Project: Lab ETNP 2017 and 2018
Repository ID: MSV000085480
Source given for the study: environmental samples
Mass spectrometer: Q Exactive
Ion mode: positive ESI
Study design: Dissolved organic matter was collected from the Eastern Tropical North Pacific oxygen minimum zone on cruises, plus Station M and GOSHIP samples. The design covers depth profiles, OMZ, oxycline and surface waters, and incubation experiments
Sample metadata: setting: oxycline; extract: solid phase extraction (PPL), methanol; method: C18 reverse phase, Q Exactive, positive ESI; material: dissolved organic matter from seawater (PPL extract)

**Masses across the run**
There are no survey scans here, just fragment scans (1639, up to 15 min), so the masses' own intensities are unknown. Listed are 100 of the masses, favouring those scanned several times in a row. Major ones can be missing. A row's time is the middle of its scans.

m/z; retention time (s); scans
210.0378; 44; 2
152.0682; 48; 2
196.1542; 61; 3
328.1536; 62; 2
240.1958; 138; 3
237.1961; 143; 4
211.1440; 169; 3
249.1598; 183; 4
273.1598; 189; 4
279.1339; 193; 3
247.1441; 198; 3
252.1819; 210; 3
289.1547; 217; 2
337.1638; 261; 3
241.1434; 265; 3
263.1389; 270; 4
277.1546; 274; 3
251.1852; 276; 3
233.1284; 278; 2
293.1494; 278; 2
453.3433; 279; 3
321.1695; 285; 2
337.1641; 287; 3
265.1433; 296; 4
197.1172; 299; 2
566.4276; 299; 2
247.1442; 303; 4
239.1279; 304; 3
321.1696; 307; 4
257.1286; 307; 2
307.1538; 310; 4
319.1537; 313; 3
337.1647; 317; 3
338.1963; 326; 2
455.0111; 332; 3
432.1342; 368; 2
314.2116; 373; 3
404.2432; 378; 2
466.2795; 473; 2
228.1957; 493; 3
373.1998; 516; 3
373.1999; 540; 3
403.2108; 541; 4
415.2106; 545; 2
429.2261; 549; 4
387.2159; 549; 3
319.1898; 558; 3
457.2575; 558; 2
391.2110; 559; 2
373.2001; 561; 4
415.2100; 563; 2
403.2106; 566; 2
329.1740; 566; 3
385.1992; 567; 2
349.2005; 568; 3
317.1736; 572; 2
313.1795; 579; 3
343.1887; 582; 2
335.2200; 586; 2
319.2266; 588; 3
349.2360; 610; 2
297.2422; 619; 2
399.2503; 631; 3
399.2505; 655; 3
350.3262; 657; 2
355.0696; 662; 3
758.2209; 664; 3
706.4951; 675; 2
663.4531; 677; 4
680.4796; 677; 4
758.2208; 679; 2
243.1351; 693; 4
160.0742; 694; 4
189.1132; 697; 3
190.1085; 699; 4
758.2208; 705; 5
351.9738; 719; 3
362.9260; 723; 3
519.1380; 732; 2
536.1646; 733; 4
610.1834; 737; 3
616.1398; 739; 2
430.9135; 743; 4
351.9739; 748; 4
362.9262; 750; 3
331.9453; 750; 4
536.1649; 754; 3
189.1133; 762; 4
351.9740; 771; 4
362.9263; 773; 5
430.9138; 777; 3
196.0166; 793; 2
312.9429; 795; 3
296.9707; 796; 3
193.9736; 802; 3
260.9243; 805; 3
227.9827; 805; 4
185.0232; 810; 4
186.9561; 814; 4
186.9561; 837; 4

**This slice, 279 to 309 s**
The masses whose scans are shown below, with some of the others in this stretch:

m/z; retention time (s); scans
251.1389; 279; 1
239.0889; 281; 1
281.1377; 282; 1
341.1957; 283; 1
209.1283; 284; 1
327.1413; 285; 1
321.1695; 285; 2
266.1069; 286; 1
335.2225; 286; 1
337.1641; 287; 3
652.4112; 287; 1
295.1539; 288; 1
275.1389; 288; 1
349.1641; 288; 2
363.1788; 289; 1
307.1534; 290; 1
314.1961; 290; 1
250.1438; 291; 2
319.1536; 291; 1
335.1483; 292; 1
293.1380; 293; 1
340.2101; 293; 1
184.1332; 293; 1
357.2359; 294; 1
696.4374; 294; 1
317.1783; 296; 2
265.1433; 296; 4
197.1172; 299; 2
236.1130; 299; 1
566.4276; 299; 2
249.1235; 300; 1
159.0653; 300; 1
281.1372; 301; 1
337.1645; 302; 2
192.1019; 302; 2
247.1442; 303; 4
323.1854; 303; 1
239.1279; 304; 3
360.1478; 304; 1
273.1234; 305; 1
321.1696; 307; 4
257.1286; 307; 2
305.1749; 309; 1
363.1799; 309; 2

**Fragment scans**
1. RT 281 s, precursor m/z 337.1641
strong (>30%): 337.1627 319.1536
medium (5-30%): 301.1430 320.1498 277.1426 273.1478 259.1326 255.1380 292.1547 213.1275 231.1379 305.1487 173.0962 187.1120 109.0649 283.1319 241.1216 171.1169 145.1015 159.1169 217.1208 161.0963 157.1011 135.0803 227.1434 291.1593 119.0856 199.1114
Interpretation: Likely formula C18H24O6 ([M+H]+, ion C18H25O6+). Estimated probability 0.93.
Peaks:
- 109.0649 C7H9O+
- 119.0856 C9H11+
- 135.0803 C9H11O+
- 145.1015 C11H13+
- 157.1011 C12H13+
- 159.1169 C12H15+
- 161.0963 C11H13O+
- 171.1169 C13H15+
- 173.0962 C12H13O+
- 187.1120 C13H15O+
- 199.1114 C14H15O+
- 213.1275 C15H17O+
- 227.1434 C16H19O+
- 231.1379 C15H19O2+
- 241.1216 C16H17O2+
- 255.1380 C17H19O2+
- 259.1326 C16H19O3+ (loss of C2H6O3)
- 273.1478 C17H21O3+ (loss of CH2O2 + H2O)
- 277.1426 C16H21O4+ (loss of C2H4O2)
- 283.1319 C18H19O3+ (loss of 3 H2O)
- 291.1593 C17H23O4+ (loss of CH2O2)
- 301.1430 C18H21O4+ (loss of 2 H2O)
- 319.1536 C18H23O5+ (loss of H2O)
- 337.1627 precursor

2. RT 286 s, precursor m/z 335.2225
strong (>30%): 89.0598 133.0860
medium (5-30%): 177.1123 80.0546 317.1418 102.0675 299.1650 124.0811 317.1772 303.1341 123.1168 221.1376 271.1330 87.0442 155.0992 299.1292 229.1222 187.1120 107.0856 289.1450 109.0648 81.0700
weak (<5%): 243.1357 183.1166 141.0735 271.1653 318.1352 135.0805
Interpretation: Likely formula C20H30O4 ([M+H]+, ion C20H31O4+). Estimated probability 0.77.
Peaks:
- 81.0700 C6H9+
- 87.0442 C4H7O2+
- 107.0856 C8H11+
- 109.0648 C7H9O+
- 123.1168 C9H15+
- 135.0805 C9H11O+
- 183.1166 C14H15+
- 187.1120 C13H15O+

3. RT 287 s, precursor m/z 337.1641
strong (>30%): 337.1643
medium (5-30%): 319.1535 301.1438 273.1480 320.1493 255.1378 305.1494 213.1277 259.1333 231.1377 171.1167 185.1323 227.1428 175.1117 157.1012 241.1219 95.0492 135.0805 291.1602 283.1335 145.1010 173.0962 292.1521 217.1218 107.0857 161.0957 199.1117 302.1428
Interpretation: Likely formula C18H24O6 ([M+H]+, ion C18H25O6+). Estimated probability 0.91.
Peaks:
- 95.0492 C6H7O+
- 107.0857 C8H11+
- 135.0805 C9H11O+
- 145.1010 C11H13+
- 157.1012 C12H13+
- 161.0957 C11H13O+
- 171.1167 C13H15+
- 173.0962 C12H13O+
- 175.1117 C12H15O+
- 185.1323 C14H17+
- 199.1117 C14H15O+
- 213.1277 C15H17O+
- 217.1218 C14H17O2+
- 227.1428 C16H19O+
- 231.1377 C15H19O2+
- 241.1219 C16H17O2+
- 255.1378 C17H19O2+
- 259.1333 C16H19O3+ (loss of C2H6O3)
- 273.1480 C17H21O3+ (loss of CH2O2 + H2O)
- 283.1335 C18H19O3+ (loss of 3 H2O)
- 291.1602 C17H23O4+ (loss of CH2O2)
- 301.1438 C18H21O4+ (loss of 2 H2O)
- 319.1535 C18H23O5+ (loss of H2O)
- 337.1643 precursor

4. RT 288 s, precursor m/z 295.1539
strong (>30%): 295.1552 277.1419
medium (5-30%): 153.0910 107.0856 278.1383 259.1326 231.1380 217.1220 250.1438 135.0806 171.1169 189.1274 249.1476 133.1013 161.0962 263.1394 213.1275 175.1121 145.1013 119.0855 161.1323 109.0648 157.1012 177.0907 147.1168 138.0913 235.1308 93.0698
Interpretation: Likely formula C16H22O5 ([M+H]+, ion C16H23O5+). Estimated probability 0.82.
Peaks:
- 93.0698 C7H9+
- 107.0856 C8H11+
- 109.0648 C7H9O+
- 119.0855 C9H11+
- 133.1013 C10H13+
- 135.0806 C9H11O+
- 145.1013 C11H13+
- 147.1168 C11H15+
- 153.0910 C9H13O2+
- 157.1012 C12H13+
- 161.0962 C11H13O+
- 161.1323 C12H17+
- 171.1169 C13H15+
- 175.1121 C12H15O+
- 177.0907 C11H13O2+
- 189.1274 C13H17O+
- 213.1275 C15H17O+
- 217.1220 C14H17O2+ (loss of C2H6O3)
- 231.1380 C15H19O2+ (loss of CH2O2 + H2O)
- 249.1476 C15H21O3+ (loss of CH2O2)
- 259.1326 C16H19O3+ (loss of 2 H2O)
- 295.1552 precursor

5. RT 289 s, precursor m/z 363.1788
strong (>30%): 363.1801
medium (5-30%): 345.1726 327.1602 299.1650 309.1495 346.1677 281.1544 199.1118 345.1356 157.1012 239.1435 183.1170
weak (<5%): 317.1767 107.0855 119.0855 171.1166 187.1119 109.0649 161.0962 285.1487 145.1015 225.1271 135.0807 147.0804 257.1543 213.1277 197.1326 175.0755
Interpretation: Likely formula C20H26O6 ([M+H]+, ion C20H27O6+). Estimated probability 0.90.
Peaks:
- 107.0855 C8H11+
- 109.0649 C7H9O+
- 119.0855 C9H11+
- 135.0807 C9H11O+
- 145.1015 C11H13+
- 147.0804 C10H11O+
- 157.1012 C12H13+
- 161.0962 C11H13O+
- 171.1166 C13H15+
- 175.0755 C11H11O2+
- 183.1170 C14H15+
- 187.1119 C13H15O+
- 197.1326 C15H17+
- 199.1118 C14H15O+
- 213.1277 C15H17O+
- 225.1271 C16H17O+
- 239.1435 C17H19O+
- 257.1543 C17H21O2+
- 281.1544 C19H21O2+
- 285.1487 C18H21O3+ (loss of C2H6O3)
- 299.1650 C19H23O3+ (loss of CH2O2 + H2O)
- 309.1495 C20H21O3+ (loss of 3 H2O)
- 327.1602 C20H23O4+ (loss of 2 H2O)
- 363.1801 precursor

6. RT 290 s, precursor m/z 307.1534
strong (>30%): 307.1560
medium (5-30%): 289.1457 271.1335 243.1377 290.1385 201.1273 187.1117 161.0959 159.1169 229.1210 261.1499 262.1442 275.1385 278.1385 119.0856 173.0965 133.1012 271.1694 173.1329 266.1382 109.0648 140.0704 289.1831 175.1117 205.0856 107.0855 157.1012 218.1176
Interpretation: Precursor loses 2 H2O to 271.1335, CH2O2 + H2O to 243.1377, C5H8O4 to 175.1117, C6H10O4 to 161.0959. Low-mass fragments fit 173.1329 C13H17+, 159.1169 C12H15+, 157.1012 C12H13+, 140.0704 C7H10NO2+, 133.1012 C10H13+, 119.0856 C9H11+, 109.0648 C7H9O+, 107.0855 C8H11+.

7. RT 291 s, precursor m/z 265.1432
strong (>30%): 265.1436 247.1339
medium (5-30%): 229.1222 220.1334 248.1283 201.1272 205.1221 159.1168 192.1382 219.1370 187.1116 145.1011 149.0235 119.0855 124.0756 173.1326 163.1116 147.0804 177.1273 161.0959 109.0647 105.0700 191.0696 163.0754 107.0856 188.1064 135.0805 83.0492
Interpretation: Likely formula C15H20O4 ([M+H]+, ion C15H21O4+). Estimated probability 0.95.
Peaks:
- 83.0492 C5H7O+
- 105.0700 C8H9+
- 107.0856 C8H11+
- 109.0647 C7H9O+
- 119.0855 C9H11+
- 135.0805 C9H11O+
- 145.1011 C11H13+
- 147.0804 C10H11O+
- 149.0235 C8H5O3+
- 159.1168 C12H15+
- 161.0959 C11H13O+
- 163.0754 C10H11O2+
- 163.1116 C11H15O+
- 173.1326 C13H17+ (loss of C2H4O4)
- 177.1273 C12H17O+ (loss of C3H4O3)
- 187.1116 C13H15O+ (loss of C2H6O3)
- 191.0696 C11H11O3+ (loss of C4H10O)
- 201.1272 C14H17O+ (loss of CH2O2 + H2O)
- 205.1221 C13H17O2+ (loss of C2H4O2)
- 219.1370 C14H19O2+ (loss of CH2O2)
- 229.1222 C15H17O2+ (loss of 2 H2O)
- 247.1339 C15H19O3+ (loss of H2O)
- 265.1436 precursor

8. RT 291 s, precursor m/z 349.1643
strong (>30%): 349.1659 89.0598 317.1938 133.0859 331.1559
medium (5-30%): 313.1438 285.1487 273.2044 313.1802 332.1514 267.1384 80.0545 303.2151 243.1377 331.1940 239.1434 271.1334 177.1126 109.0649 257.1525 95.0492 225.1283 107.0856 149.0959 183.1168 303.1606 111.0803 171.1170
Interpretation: Likely formula C19H24O6 ([M+H]+, ion C19H25O6+). Estimated probability 0.92.
Peaks:
- 89.0598 C4H9O2+
- 95.0492 C6H7O+
- 107.0856 C8H11+
- 109.0649 C7H9O+
- 111.0803 C7H11O+
- 133.0859 C6H13O3+
- 149.0959 C10H13O+
- 171.1170 C13H15+
- 177.1126 C8H17O4+
- 183.1168 C14H15+
- 225.1283 C16H17O+
- 239.1434 C17H19O+
- 243.1377 C16H19O2+
- 267.1384 C18H19O2+
- 271.1334 C17H19O3+ (loss of C2H6O3)
- 285.1487 C18H21O3+ (loss of CH2O2 + H2O)
- 313.1438 C19H21O4+ (loss of 2 H2O)
- 349.1659 precursor

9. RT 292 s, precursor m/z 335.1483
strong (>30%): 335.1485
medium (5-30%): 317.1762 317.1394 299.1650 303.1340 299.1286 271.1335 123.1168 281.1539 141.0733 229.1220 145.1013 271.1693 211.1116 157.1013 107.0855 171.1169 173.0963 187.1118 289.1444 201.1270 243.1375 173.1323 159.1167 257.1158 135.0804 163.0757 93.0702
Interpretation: Likely formula C18H22O6 ([M+H]+, ion C18H23O6+). Estimated probability 0.72.
Peaks:
- 93.0702 C7H9+
- 107.0855 C8H11+
- 123.1168 C9H15+
- 135.0804 C9H11O+
- 145.1013 C11H13+
- 157.1013 C12H13+
- 159.1167 C12H15+
- 163.0757 C10H11O2+
- 171.1169 C13H15+
- 173.0963 C12H13O+
- 173.1323 C13H17+
- 187.1118 C13H15O+
- 201.1270 C14H17O+
- 211.1116 C15H15O+
- 229.1220 C15H17O2+
- 243.1375 C16H19O2+ (loss of C2H4O4)
- 271.1335 C17H19O3+ (loss of CH2O2 + H2O)
- 289.1444 C17H21O4+ (loss of CH2O2)
- 299.1286 C18H19O4+ (loss of 2 H2O)
- 317.1394 C18H21O5+ (loss of H2O)
- 335.1485 precursor

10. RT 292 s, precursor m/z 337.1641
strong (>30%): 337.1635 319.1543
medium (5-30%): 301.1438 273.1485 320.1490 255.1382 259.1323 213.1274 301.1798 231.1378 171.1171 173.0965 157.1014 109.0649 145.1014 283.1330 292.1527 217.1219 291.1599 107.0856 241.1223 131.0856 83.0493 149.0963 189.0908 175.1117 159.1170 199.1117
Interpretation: Likely formula C18H24O6 ([M+H]+, ion C18H25O6+). Estimated probability 0.89.
Peaks:
- 83.0493 C5H7O+
- 107.0856 C8H11+
- 109.0649 C7H9O+
- 131.0856 C10H11+
- 145.1014 C11H13+
- 149.0963 C10H13O+
- 157.1014 C12H13+
- 159.1170 C12H15+
- 171.1171 C13H15+
- 173.0965 C12H13O+
- 175.1117 C12H15O+
- 189.0908 C12H13O2+
- 199.1117 C14H15O+
- 213.1274 C15H17O+
- 217.1219 C14H17O2+
- 231.1378 C15H19O2+
- 241.1223 C16H17O2+
- 255.1382 C17H19O2+
- 259.1323 C16H19O3+ (loss of C2H6O3)
- 273.1485 C17H21O3+ (loss of CH2O2 + H2O)
- 283.1330 C18H19O3+ (loss of 3 H2O)
- 291.1599 C17H23O4+ (loss of CH2O2)
- 301.1438 C18H21O4+ (loss of 2 H2O)
- 319.1543 C18H23O5+ (loss of H2O)
- 337.1635 precursor

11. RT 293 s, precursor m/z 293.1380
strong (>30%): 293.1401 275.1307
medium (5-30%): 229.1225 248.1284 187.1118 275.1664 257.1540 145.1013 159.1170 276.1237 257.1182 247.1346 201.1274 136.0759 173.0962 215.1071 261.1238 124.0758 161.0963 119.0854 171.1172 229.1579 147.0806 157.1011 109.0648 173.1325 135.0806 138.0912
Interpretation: The ion is C16H21O5+. Estimated probability 1.00.
Peaks:
- 109.0648 C7H9O+
- 119.0854 C9H11+
- 135.0806 C9H11O+
- 145.1013 C11H13+
- 147.0806 C10H11O+
- 157.1011 C12H13+
- 159.1170 C12H15+
- 161.0963 C11H13O+
- 171.1172 C13H15+
- 173.0962 C12H13O+
- 173.1325 C13H17+
- 187.1118 C13H15O+
- 201.1274 C14H17O+ (loss of C2H4O4)
- 215.1071 C14H15O2+ (loss of C2H6O3)
- 229.1225 C15H17O2+ (loss of CH2O2 + H2O)
- 257.1182 C16H17O3+ (loss of 2 H2O)
- 293.1401 precursor

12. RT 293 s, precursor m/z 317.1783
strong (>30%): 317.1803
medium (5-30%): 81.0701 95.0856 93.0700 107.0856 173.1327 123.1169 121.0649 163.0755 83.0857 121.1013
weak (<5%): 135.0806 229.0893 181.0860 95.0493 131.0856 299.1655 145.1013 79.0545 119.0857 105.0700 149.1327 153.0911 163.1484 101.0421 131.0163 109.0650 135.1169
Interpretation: Low-mass fragments fit 173.1327 C13H17+, 163.1484 C12H19+, 149.1327 C11H17+, 145.1013 C11H13+, 135.1169 C10H15+, 131.0856 C10H11+, 123.1169 C9H15+, 121.1013 C9H13+, 119.0857 C9H11+, 109.0650 C7H9O+, 107.0856 C8H11+, 105.0700 C8H9+, 95.0856 C7H11+, 95.0493 C6H7O+, 93.0700 C7H9+, 83.0857 C6H11+, 81.0701 C6H9+, 79.0545 C6H7+. Formula candidates: C16H29O4S+, score 0.40.

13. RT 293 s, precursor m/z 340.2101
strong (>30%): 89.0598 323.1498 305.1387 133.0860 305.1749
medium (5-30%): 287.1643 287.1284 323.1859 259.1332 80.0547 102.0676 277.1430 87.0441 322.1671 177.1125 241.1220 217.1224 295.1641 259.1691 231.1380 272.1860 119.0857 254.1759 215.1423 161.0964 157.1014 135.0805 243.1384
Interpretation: Ion formula probably C18H30NO5+. This scan alone may not settle the call. Estimated probability 0.71.
Peaks:
- 87.0441 C4H7O2+
- 119.0857 C9H11+
- 135.0805 C9H11O+
- 157.1014 C12H13+
- 161.0964 C11H13O+
- 215.1423 C15H19O+
- 231.1380 C15H19O2+
- 241.1220 C16H17O2+
- 243.1384 C16H19O2+
- 254.1759 C14H24NO3+ (loss of C4H6O2)
- 259.1332 C16H19O3+
- 259.1691 C17H23O2+
- 272.1860 C14H26NO4+ (loss of C4H4O)
- 277.1430 C16H21O4+
- 287.1643 C18H23O3+ (loss of 2 H2O + NH3)
- 305.1749 C18H25O4+ (loss of H2O + NH3)
- 323.1859 C18H27O5+ (loss of NH3)

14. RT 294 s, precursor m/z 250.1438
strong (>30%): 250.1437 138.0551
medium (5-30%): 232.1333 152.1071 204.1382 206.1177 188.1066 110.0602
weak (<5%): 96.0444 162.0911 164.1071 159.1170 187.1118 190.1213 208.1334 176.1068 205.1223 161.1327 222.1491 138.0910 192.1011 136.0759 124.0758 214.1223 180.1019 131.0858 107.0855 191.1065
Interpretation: The ion is C14H20NO3+. Estimated probability 0.99.
Peaks:
- 96.0444 C5H6NO+
- 107.0855 C8H11+
- 110.0602 C6H8NO+
- 124.0758 C7H10NO+
- 131.0858 C10H11+
- 136.0759 C8H10NO+
- 138.0551 C7H8NO2+
- 138.0910 C8H12NO+
- 152.1071 C9H14NO+ (loss of C5H6O2)
- 159.1170 C12H15+ (loss of C2H5NO3)
- 161.1327 C12H17+ (loss of C2H3NO3)
- 162.0911 C10H12NO+ (loss of C4H8O2)
- 164.1071 C10H14NO+ (loss of C4H6O2)
- 176.1068 C11H14NO+ (loss of C3H6O2)
- 180.1019 C10H14NO2+ (loss of C4H6O)
- 187.1118 C13H15O+ (loss of CH5NO2)
- 188.1066 C12H14NO+ (loss of C2H6O2)
- 191.1065 C12H15O2+ (loss of C2H5NO)
- 192.1011 C11H14NO2+ (loss of C3H6O)
- 204.1382 C13H18NO+ (loss of CH2O2)
- 205.1223 C13H17O2+ (loss of CH3NO)
- 206.1177 C12H16NO2+ (loss of C2H4O)
- 208.1334 C12H18NO2+ (loss of C2H2O)
- 214.1223 C14H16NO+ (loss of 2 H2O)
- 222.1491 C13H20NO2+ (loss of CO)
- 232.1333 C14H18NO2+ (loss of H2O)
- 250.1437 precursor

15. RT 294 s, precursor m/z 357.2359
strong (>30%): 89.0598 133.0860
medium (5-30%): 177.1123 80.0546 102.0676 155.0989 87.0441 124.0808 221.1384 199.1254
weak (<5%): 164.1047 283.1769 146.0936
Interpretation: Low-mass fragments fit 133.0860 C6H13O3+, 89.0598 C4H9O2+, 87.0441 C4H7O2+. Commonly read as 133.0860 (polyethylene glycol unit), 89.0598 (polyethylene glycol unit), though other structures fit.

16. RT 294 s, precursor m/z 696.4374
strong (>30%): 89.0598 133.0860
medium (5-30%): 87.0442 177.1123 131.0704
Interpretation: [M+NH4]+ of C30H62O16, probably HO-PEG15-OH, OCCOCCOCCOCCOCCOCCOCCOCCOCCOCCOCCOCCOCCOCCOCCO. Estimated probability 0.89. Class: Organooxygen compounds.
Ranked candidates for C30H62O16 [M+NH4]+:
- HO-PEG15-OH, OCCOCCOCCOCCOCCOCCOCCOCCOCCOCCOCCOCCOCCOCCOCCO 0.89
- not listed 0.11
Peaks:
- 87.0442 C4H7O2+
- 89.0598 C4H9O2+ from *CCOCCO
- 131.0704 C6H11O3+
- 133.0860 C6H13O3+ from *CCOCCOCCO
- 177.1123 C8H17O4+ from *CCOCCOCCOCCO

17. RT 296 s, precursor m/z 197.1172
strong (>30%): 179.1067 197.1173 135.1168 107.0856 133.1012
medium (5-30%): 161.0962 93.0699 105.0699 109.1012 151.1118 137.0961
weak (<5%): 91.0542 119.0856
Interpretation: Putatively Loliolide (C11H16O3, [M+H]+): CC1(C)CC(O)CC2(C)OC(=O)C=C12.
Peaks:
- 91.0542 C7H7+
- 93.0699 C7H9+
- 105.0699 C8H9+ (loss of C3H8O3)
- 107.0856 C8H11+ (loss of C3H6O3)
- 109.1012 C8H13+ (loss of C3H4O3)
- 119.0856 C9H11+ (loss of C2H6O3)
- 133.1012 C10H13+ (loss of CH2O2 + H2O)
- 135.1168 C10H15+ (loss of CH2O3)
- 137.0961 C9H13O+ (loss of C2H4O2)
- 151.1118 C10H15O+ (loss of CH2O2)
- 161.0962 C11H13O+ (loss of 2 H2O)
- 179.1067 C11H15O2+ (loss of H2O)
- 197.1173 precursor

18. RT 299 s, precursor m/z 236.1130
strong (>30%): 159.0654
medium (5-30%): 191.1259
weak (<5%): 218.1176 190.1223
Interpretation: Likely triacetin, CC(=O)OCC(COC(C)=O)OC(C)=O or a close isomer (C9H14O6, [M+NH4]+). Estimated probability 0.74.
Ranked candidates for C9H14O6 [M+NH4]+:
- triacetin, CC(=O)OCC(COC(C)=O)OC(C)=O 0.40
- 1,1-diacetyloxypropan-2-yl acetate, CC(=O)OC(C)C(OC(C)=O)OC(C)=O 0.04
- not listed 0.56
Peaks:
- 159.0654 C7H11O4+ (loss of C2H7NO2)

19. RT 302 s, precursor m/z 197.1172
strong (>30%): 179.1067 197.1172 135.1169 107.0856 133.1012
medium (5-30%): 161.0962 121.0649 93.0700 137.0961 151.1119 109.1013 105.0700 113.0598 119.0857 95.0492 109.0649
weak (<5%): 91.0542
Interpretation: [M+H]+ of Loliolide (C11H16O3); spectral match. CC1(C)CC(O)CC2(C)OC(=O)C=C12.
Peaks:
- 91.0542 C7H7+
- 93.0700 C7H9+
- 95.0492 C6H7O+
- 105.0700 C8H9+ (loss of C3H8O3)
- 107.0856 C8H11+ (loss of C3H6O3)
- 109.0649 C7H9O+ (loss of C4H8O2)
- 109.1013 C8H13+ (loss of C3H4O3)
- 113.0598 C6H9O2+ (loss of C5H8O)
- 119.0857 C9H11+ (loss of C2H6O3)
- 121.0649 C8H9O+ (loss of C3H8O2)
- 133.1012 C10H13+ (loss of CH2O2 + H2O)
- 135.1169 C10H15+ (loss of CH2O3)
- 137.0961 C9H13O+ (loss of C2H4O2)
- 151.1119 C10H15O+ (loss of CH2O2)
- 161.0962 C11H13O+ (loss of 2 H2O)
- 179.1067 C11H15O2+ (loss of H2O)
- 197.1172 precursor

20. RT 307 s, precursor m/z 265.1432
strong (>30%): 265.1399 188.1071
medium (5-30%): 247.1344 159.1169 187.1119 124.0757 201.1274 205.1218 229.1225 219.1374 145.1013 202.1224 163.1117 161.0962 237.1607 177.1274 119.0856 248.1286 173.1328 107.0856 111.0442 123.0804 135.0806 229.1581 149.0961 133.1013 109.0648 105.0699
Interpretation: Precursor loses 2 H2O to 229.1225, CH2O2 to 219.1374, C2H4O2 to 205.1218, CH2O2 + H2O to 201.1274. Low-mass fragments fit 173.1328 C13H17+, 163.1117 C11H15O+, 159.1169 C12H15+, 149.0961 C10H13O+, 145.1013 C11H13+, 135.0806 C9H11O+, 133.1013 C10H13+, 123.0804 C8H11O+, 119.0856 C9H11+, 111.0442 C6H7O2+, 109.0648 C7H9O+, 107.0856 C8H11+, 105.0699 C8H9+.

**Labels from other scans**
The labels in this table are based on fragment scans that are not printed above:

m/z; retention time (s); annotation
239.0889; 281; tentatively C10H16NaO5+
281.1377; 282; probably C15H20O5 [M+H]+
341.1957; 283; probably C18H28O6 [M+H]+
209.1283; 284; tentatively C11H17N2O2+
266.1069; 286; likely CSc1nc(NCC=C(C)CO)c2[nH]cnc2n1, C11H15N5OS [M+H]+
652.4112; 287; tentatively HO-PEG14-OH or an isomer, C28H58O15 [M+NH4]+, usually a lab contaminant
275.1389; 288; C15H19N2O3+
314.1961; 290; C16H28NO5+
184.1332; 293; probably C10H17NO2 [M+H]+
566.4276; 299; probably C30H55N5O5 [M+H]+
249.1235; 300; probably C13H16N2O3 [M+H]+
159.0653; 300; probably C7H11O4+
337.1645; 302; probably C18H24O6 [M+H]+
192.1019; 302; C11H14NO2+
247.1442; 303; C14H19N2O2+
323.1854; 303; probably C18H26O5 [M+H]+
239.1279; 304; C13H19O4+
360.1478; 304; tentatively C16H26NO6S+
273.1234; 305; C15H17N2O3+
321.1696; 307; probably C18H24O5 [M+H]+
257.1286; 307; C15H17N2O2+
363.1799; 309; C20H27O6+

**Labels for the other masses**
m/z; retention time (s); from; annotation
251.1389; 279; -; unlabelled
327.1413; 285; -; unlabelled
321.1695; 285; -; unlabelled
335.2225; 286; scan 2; probably C20H30O4 [M+H]+
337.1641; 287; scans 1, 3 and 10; probably C18H24O6 [M+H]+
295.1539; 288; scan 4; probably C16H22O5 [M+H]+
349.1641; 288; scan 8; probably C19H24O6 [M+H]+
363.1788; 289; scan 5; probably C20H26O6 [M+H]+
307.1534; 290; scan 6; unlabelled
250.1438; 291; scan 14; C14H20NO3+
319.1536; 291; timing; probably [M+H-H2O]+ of the molecule that gives 337.1641 (C18H24O6)
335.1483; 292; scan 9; probably C18H22O6 [M+H]+
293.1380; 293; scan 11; C16H21O5+
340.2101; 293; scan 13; tentatively C18H30NO5+
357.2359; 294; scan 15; unlabelled
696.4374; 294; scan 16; likely HO-PEG15-OH, C30H62O16 [M+NH4]+, usually a lab contaminant
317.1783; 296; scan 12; unlabelled
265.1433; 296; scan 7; probably C15H20O4 [M+H]+
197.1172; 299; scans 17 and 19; putatively Loliolide, C11H16O3 [M+H]+
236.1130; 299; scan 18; likely triacetin or an isomer, C9H14O6 [M+NH4]+
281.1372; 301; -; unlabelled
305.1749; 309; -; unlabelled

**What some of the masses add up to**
- At 287 s, 2 masses probably come from one molecule, C18H24O6: 337.1641 [M+H]+ and 319.1536 [M+H-H2O]+.